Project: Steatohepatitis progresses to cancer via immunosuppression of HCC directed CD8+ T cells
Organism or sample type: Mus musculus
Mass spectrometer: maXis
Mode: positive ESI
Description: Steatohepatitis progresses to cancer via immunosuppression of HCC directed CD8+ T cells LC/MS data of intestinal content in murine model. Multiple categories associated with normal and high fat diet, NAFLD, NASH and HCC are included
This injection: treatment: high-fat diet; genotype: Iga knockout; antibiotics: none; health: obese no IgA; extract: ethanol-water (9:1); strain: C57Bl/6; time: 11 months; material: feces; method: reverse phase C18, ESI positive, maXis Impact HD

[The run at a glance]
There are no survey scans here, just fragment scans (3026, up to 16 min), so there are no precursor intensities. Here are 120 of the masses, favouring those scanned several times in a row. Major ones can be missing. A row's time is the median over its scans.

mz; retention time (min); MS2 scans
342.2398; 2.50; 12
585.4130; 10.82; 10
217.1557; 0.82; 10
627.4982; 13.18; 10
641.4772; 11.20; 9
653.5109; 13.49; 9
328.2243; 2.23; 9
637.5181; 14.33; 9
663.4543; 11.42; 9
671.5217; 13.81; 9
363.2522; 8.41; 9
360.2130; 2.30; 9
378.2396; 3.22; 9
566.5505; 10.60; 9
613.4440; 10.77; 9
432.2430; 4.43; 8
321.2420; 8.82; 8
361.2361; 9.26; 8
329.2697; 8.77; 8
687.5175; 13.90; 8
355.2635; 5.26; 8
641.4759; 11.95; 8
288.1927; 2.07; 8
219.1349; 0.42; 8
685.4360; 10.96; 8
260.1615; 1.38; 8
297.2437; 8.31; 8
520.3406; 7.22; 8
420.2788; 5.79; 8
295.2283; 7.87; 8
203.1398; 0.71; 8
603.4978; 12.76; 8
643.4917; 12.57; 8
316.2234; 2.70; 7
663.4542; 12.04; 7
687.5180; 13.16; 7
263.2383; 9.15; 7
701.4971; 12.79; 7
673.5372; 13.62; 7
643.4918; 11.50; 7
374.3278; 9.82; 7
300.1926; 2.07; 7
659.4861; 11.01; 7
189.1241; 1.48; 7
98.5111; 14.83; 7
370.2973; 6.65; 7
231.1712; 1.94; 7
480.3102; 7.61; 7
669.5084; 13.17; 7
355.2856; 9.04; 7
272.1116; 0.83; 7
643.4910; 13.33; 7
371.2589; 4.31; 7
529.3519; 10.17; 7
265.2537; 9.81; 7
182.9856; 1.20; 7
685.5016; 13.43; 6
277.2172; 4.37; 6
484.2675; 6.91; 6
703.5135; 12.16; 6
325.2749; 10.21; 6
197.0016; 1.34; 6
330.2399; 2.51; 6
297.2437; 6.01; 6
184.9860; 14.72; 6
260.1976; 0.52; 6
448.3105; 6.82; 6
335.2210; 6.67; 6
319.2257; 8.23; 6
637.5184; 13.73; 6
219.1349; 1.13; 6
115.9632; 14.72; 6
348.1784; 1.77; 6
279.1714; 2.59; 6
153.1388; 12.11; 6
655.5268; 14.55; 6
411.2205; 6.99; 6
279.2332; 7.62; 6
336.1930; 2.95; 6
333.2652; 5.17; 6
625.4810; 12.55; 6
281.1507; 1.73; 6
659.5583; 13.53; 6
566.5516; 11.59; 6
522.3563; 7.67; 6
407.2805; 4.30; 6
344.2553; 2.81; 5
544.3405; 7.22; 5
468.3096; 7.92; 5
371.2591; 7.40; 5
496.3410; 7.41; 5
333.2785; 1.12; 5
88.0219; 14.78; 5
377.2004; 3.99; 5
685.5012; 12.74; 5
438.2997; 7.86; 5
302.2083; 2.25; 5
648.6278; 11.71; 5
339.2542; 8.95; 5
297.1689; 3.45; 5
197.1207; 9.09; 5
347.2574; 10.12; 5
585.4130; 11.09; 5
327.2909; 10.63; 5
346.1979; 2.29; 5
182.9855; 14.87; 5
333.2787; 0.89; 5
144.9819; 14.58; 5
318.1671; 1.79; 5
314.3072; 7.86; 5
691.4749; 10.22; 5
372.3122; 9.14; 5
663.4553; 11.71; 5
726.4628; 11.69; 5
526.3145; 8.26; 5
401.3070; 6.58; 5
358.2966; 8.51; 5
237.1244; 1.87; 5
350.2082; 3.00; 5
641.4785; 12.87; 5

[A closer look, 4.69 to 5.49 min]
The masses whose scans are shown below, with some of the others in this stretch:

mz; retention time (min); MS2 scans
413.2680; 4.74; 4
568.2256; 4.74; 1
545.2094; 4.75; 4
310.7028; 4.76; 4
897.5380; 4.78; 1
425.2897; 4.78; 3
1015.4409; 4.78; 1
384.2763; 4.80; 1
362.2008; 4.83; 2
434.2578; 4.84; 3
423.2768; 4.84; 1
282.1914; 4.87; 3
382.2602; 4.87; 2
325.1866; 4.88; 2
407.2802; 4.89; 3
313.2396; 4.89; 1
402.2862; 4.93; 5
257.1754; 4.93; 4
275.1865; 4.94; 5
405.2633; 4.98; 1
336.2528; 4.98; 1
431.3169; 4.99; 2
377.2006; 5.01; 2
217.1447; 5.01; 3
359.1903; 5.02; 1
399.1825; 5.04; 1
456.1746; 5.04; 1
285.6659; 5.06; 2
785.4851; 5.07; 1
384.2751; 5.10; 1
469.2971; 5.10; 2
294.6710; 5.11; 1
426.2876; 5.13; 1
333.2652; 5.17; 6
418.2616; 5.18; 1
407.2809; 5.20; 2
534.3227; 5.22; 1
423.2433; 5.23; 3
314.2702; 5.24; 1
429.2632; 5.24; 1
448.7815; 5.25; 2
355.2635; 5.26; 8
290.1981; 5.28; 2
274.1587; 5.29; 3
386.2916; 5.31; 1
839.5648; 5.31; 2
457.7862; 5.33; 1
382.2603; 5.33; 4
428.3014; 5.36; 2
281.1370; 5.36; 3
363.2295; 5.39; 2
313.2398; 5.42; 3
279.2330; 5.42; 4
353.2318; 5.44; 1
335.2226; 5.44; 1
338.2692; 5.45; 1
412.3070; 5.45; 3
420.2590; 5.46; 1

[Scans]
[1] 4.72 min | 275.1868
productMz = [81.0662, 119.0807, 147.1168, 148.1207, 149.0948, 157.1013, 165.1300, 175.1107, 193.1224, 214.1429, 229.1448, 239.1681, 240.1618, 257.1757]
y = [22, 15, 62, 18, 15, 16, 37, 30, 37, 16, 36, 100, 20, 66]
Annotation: Ion formula probably C14H27O5+. A better scan would help confirm this.

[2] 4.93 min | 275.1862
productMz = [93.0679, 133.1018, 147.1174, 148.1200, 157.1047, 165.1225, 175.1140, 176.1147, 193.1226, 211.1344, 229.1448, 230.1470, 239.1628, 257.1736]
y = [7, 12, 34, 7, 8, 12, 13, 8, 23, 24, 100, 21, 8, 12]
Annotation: Ion C14H27O5+, likely [M+H]+ of C14H26O5; structure open. Confidence 0.81. Class: Fatty Acyls.
Candidates for C14H26O5 [M+H]+, with the chance of each: 12-ethoxy-3-hydroxy-12-oxododecanoic acid, CCOC(=O)CCCCCCCCC(O)CC(=O)O: 0.21 | dimethyl 2-(3-hydroxypropyl)nonanedioate, COC(=O)CCCCCCC(CCCO)C(=O)OC: 0.12 | 10-(2-ethoxyethoxy)-10-oxodecanoic acid, CCOCCOC(=O)CCCCCCCCC(=O)O (in silico): 0.03 | not listed: 0.64
Assigned peaks: 133.1018 C10H13+ | 147.1174 C11H15+ | 193.1226 C12H17O2+ | 211.1344 C12H19O3+ | 229.1448 C12H21O4+ | 239.1628 C14H23O3+ | 257.1736 C14H25O4+

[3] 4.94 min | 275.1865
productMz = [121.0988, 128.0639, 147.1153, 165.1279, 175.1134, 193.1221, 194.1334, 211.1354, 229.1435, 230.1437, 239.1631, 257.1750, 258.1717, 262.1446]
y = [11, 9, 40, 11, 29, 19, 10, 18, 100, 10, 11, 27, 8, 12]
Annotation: Ion C14H27O5+, likely [M+H]+ of C14H26O5; structure open. A better scan would help confirm this. Confidence 0.75.
Candidates for C14H26O5 [M+H]+, with the chance of each: 12-ethoxy-3-hydroxy-12-oxododecanoic acid, CCOC(=O)CCCCCCCCC(O)CC(=O)O: 0.15 | dimethyl 2-(3-hydroxypropyl)nonanedioate, COC(=O)CCCCCCC(CCCO)C(=O)OC: 0.09 | not listed: 0.76
Assigned peaks: 165.1279 C11H17O+ | 193.1221 C12H17O2+ | 229.1435 C12H21O4+ | 239.1631 C14H23O3+ | 257.1750 C14H25O4+

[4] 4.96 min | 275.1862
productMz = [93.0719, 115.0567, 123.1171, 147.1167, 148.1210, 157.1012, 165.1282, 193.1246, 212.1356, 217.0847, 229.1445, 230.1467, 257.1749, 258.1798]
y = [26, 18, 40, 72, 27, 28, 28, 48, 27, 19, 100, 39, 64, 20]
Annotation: Ion formula probably C14H27O5+. Much of the strong signal is not assigned to this ion.

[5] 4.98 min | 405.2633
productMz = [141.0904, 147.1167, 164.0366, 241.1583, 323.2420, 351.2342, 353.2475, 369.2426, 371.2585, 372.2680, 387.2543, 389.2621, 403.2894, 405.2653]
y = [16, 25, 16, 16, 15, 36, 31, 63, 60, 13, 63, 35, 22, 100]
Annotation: The ion is C24H37O5+.

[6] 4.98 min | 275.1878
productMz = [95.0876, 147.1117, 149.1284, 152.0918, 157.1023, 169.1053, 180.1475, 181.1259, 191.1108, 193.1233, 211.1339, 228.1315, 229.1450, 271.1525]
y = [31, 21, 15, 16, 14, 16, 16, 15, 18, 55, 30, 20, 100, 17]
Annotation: Ion formula probably C14H27O5+. A better scan would help confirm this.

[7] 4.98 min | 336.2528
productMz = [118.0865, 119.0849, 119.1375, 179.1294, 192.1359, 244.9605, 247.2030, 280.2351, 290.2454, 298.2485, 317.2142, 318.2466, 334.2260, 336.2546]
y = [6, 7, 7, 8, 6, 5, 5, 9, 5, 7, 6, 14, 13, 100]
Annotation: Ion formula probably C20H34NO3+.

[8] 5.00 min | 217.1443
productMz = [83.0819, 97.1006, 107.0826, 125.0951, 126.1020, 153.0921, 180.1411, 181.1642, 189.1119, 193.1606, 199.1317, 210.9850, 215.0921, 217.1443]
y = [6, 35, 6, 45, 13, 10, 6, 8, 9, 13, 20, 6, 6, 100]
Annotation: Ion C11H21O4+, likely [M+H]+ of C11H20O4; structure open. Confidence 0.82.
Candidates for C11H20O4 [M+H]+, with the chance of each: azelaic acid monoethyl ester, CCOC(=O)CCCCCCCC(=O)O: 0.11 | Dimethyl azelate, COC(=O)CCCCCCCC(=O)OC: 0.05 | not listed: 0.84
Assigned peaks: 97.1006 C7H13+ | 125.0951 C8H13O+ | 153.0921 C9H13O2+ | 189.1119 C9H17O4+ | 199.1317 C11H19O3+ | 217.1443 C11H21O4+ (precursor)

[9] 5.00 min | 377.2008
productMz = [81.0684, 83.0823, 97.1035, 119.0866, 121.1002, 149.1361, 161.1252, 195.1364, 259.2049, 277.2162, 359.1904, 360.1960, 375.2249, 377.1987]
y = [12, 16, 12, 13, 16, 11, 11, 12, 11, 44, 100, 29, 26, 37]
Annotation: [M+H]+ of C21H29ClN2O2; best candidate, uncertain: CNCC(O)c1ccc(Cl)c(C(=O)NCC23CC4CC(CC(C4)C2)C3)c1. Confidence 0.54.
Candidates for C21H29ClN2O2 [M+H]+, with the chance of each: CNCC(O)c1ccc(Cl)c(C(=O)NCC23CC4CC(CC(C4)C2)C3)c1: 0.54 | not listed: 0.46
Assigned peaks: 119.0866 C9H11+ | 121.1002 C9H13+ | 259.2049 C18H27O+ | 277.2162 C18H29O2+ | 359.1904 C21H28ClN2O+ | 377.1987 C21H30ClN2O2+ (precursor)

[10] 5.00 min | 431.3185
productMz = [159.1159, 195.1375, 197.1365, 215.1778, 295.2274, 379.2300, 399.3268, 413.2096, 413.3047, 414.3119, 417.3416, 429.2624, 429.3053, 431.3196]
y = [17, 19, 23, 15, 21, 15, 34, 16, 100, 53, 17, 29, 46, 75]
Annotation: No confident formula. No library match.

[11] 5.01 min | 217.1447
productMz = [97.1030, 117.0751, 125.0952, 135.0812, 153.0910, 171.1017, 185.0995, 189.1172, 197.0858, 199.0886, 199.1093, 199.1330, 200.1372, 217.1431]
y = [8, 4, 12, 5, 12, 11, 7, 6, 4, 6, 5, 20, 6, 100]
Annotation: [M+H]+ of C11H20O4; best candidate, uncertain: azelaic acid monoethyl ester, CCOC(=O)CCCCCCCC(=O)O.

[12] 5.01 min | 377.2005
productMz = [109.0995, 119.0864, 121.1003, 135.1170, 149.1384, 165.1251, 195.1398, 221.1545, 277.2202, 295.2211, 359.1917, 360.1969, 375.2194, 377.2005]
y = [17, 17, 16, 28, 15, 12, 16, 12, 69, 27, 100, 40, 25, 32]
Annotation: Ion formula probably C21H30ClN2O2+. A better scan would help confirm this.

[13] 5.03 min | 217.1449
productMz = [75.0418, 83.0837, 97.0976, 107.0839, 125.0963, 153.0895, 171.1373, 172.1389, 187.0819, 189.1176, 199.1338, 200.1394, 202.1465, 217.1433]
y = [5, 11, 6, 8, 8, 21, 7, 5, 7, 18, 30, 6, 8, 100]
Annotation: Ion C11H21O4+, likely [M+H]+ of C11H20O4; structure open.

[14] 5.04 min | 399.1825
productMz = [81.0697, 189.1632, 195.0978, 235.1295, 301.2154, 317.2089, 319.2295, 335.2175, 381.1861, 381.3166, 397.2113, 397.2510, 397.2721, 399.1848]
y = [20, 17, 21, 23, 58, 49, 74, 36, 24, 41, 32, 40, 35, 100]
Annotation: Appears at about the same time as scan 9, and together they fit one molecule, C21H29ClN2O2, as [M+H]+ there and [M+Na]+ here. From this scan alone: By mass alone: 81.0697 C6H9+. No confident formula. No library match.

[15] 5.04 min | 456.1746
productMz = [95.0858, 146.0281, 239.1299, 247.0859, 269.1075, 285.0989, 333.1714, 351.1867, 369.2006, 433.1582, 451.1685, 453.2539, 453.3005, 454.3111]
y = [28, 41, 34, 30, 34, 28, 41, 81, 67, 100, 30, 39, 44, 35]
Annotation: By mass alone: 95.0858 C7H11+. No confident formula. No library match.

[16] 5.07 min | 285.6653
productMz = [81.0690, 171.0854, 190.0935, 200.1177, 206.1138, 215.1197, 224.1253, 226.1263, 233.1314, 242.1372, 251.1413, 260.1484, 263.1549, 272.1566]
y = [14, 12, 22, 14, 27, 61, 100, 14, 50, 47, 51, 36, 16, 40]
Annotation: No confident formula. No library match.

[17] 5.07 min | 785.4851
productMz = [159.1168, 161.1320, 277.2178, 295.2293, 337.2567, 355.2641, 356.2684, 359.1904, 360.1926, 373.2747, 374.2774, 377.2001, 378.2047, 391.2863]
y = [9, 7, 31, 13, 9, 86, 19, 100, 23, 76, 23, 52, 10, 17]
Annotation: By mass alone: 161.1320 C12H17+, 159.1168 C12H15+. No confident formula. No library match.

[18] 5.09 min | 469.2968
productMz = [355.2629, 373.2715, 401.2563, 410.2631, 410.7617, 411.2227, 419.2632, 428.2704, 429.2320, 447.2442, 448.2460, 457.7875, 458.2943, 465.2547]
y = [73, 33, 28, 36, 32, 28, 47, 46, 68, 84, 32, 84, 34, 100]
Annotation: No confident formula. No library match.

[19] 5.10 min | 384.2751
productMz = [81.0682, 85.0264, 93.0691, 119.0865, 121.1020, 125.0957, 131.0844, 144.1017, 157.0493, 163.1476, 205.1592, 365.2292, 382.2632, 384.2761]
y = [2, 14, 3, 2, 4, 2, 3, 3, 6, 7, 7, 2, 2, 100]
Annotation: Ion formula probably C21H38NO5+. Confidence 0.61.
Assigned peaks: 93.0691 C7H9+ | 119.0865 C9H11+ | 121.1020 C9H13+ | 125.0957 C8H13O+ | 131.0844 C10H11+ | 144.1017 C7H14NO2+ | 157.0493 C7H9O4+ | 163.1476 C12H19+ | 205.1592 C14H21O+ | 384.2761 C21H38NO5+ (precursor)

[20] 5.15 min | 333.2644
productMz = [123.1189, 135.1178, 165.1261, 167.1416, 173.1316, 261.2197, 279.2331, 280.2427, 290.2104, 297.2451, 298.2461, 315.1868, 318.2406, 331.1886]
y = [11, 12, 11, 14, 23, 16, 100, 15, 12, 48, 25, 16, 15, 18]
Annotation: Ion formula probably C18H37O5+. A better scan would help confirm this. Confidence 0.86.
Assigned peaks: 135.1178 C10H15+ | 173.1316 C13H17+ | 261.2197 C18H29O+ | 279.2331 C18H31O2+

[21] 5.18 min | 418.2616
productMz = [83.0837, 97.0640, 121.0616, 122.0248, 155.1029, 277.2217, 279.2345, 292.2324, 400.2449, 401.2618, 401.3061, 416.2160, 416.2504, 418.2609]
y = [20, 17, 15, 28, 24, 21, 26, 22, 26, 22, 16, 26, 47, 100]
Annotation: Ion formula probably C21H40NO5S+. A better scan would help confirm this.

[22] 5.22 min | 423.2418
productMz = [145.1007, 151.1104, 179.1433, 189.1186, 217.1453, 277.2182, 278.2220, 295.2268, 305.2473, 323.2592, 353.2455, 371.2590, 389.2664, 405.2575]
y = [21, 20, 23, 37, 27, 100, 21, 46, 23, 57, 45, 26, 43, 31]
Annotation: Ion formula probably C20H39O7S+. A better scan would help confirm this.

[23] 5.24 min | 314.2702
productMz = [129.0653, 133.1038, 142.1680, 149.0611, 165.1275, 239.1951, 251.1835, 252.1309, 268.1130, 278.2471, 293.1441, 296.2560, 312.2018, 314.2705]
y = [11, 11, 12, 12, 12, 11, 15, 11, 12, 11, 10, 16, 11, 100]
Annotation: The ion is C18H36NO3+.

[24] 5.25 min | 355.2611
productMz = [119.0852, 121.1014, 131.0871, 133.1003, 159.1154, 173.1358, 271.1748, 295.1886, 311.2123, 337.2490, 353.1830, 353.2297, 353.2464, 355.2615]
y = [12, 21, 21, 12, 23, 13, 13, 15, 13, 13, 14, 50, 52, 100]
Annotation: Ion formula probably C24H35O2+. Possibly formed in the source.

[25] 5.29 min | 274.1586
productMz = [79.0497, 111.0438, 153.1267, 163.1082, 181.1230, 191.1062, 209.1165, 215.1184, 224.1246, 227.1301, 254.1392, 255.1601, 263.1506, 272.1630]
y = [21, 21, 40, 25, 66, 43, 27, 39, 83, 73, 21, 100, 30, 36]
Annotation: No confident formula. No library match.

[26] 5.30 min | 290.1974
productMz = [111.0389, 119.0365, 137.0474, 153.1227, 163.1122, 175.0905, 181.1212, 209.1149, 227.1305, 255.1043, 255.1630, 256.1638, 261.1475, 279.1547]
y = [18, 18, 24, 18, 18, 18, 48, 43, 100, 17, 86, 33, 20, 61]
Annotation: Ion formula probably C14H28NO5+. A better scan would help confirm this. Much of the strong signal is not assigned to this ion.

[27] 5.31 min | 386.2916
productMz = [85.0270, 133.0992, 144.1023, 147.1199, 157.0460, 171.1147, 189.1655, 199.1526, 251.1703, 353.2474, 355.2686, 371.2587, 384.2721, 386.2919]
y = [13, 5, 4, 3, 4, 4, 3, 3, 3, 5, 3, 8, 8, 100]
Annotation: Level 3: CAR 14:1;O | C21H39NO5 | [M+H]+.
Assigned peaks: 144.1023 C7H14NO2+ | 386.2919 C21H40NO5+ (precursor)

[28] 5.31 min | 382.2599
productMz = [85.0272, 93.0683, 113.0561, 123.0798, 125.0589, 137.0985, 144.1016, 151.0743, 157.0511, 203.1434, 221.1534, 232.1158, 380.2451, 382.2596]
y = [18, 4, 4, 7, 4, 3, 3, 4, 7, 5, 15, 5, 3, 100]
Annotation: Fragments are those of a acylcarnitine. Mass fits CAR 14:3;O, C21H35NO5, as [M+H]+.
Assigned peaks: 123.0798 C8H11O+ | 125.0589 C7H9O2+ | 144.1016 C7H14NO2+ | 151.0743 C9H11O2+ | 203.1434 C14H19O+ | 221.1534 C14H21O2+ | 382.2596 C21H36NO5+ (precursor)

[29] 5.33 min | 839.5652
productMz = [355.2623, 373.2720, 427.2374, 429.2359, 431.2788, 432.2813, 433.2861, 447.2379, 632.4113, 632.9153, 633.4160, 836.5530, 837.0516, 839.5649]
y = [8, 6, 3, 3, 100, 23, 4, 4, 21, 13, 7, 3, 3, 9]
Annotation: The ion is C48H80NaO10+. Confidence 1.00. Class: Steroids and steroid derivatives.

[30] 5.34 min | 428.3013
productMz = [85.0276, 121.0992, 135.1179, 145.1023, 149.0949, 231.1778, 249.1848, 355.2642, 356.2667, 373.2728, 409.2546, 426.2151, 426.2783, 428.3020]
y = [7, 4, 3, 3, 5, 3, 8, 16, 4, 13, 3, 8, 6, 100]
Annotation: Ion formula probably C23H42NO6+. A better scan would help confirm this.

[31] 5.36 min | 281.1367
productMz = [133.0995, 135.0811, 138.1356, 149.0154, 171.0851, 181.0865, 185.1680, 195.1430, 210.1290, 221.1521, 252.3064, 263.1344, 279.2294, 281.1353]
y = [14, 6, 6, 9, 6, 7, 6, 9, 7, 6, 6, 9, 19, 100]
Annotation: No confident formula. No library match.

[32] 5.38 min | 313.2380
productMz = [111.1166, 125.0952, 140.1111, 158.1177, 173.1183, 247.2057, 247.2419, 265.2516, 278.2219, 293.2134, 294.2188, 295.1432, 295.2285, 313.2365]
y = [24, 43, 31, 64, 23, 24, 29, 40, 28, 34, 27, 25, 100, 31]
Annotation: The ion is C18H33O4+.

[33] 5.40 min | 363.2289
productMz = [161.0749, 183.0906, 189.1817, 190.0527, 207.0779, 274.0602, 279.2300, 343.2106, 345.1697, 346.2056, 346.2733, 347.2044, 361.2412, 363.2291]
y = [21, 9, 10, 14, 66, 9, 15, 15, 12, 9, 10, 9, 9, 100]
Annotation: Ion formula probably C20H31N2O4+. A better scan would help confirm this.

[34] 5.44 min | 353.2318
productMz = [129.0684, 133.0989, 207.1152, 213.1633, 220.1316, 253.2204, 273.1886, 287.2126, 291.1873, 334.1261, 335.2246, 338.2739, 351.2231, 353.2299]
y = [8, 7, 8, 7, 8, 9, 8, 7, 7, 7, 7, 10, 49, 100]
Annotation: Ion formula probably C20H33O5+. A better scan would help confirm this.

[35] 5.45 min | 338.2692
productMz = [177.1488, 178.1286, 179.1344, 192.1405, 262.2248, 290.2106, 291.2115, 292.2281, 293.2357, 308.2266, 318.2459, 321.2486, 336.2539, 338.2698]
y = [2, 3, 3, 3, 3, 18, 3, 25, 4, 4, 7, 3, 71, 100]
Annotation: Ion formula probably C20H36NO3+.

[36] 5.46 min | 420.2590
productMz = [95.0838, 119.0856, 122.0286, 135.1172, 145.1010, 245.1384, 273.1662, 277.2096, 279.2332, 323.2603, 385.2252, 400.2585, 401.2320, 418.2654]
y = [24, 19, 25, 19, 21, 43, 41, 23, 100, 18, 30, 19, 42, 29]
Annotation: By mass alone: 145.1010 C11H13+, 135.1172 C10H15+, 119.0856 C9H11+. No confident formula. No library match.

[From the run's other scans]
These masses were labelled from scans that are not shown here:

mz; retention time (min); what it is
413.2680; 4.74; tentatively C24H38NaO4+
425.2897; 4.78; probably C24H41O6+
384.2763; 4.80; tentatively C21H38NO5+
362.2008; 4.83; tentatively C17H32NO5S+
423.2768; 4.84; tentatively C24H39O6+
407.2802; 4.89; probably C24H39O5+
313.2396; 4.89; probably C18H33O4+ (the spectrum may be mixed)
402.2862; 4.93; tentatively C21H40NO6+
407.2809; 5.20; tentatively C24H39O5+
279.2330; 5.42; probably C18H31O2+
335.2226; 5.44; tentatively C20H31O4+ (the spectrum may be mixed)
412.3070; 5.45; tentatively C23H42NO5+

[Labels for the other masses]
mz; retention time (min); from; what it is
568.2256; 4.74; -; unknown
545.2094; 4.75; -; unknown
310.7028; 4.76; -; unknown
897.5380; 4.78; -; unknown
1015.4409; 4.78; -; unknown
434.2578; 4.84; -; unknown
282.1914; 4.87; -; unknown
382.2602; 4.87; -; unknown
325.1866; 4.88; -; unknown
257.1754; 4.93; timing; probably [M+H-H2O]+ of the molecule that gives 275.1865 (C14H26O5)
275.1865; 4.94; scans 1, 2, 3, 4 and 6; probably C14H26O5 [M+H]+
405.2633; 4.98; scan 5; probably C24H37O5+
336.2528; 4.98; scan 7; tentatively C20H34NO3+
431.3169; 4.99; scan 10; unknown
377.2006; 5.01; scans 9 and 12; tentatively CNCC(O)c1ccc(Cl)c(C(=O)NCC23CC4CC(CC(C4)C2)C3)c1, C21H29ClN2O2 [M+H]+
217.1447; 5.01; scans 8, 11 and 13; tentatively azelaic acid monoethyl ester, C11H20O4 [M+H]+
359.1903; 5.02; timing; probably [M+H-H2O]+ of the molecule that gives 377.2006 (C21H29ClN2O2)
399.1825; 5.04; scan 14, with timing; probably [M+Na]+ of the molecule that gives 377.2006 (C21H29ClN2O2)
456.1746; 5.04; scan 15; unknown
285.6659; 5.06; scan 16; unknown
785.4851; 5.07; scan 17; unknown
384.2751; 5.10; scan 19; tentatively C21H38NO5+
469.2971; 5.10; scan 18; unknown
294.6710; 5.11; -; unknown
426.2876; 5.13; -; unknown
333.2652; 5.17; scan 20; tentatively C18H37O5+
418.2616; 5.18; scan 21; tentatively C21H40NO5S+
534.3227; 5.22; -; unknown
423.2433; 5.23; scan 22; tentatively C20H39O7S+
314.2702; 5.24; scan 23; probably C18H36NO3+
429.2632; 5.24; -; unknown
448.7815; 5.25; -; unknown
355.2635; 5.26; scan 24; tentatively C24H35O2+
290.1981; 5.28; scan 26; tentatively C14H28NO5+ (the spectrum may be mixed)
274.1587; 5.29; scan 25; unknown
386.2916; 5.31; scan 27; CAR 14:1;O, C21H39NO5 [M+H]+
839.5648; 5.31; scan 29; C48H80NaO10+
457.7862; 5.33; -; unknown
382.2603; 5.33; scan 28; CAR 14:3;O, C21H35NO5 [M+H]+
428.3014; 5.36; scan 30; tentatively C23H42NO6+
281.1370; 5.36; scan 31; unknown
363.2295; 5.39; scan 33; tentatively C20H31N2O4+
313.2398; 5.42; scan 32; probably C18H33O4+
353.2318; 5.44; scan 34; tentatively C20H33O5+
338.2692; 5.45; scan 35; tentatively C20H36NO3+
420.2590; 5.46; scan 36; unknown

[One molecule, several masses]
- At 4.94 min, 2 masses probably come from one molecule, C14H26O5: 275.1865 [M+H]+ and 257.1754 [M+H-H2O]+.
- At 5.01 min, 3 masses probably come from one molecule, tentatively CNCC(O)c1ccc(Cl)c(C(=O)NCC23CC4CC(CC(C4)C2)C3)c1 (C21H29ClN2O2): 377.2006 [M+H]+, 399.1825 [M+Na]+ and 359.1903 [M+H-H2O]+.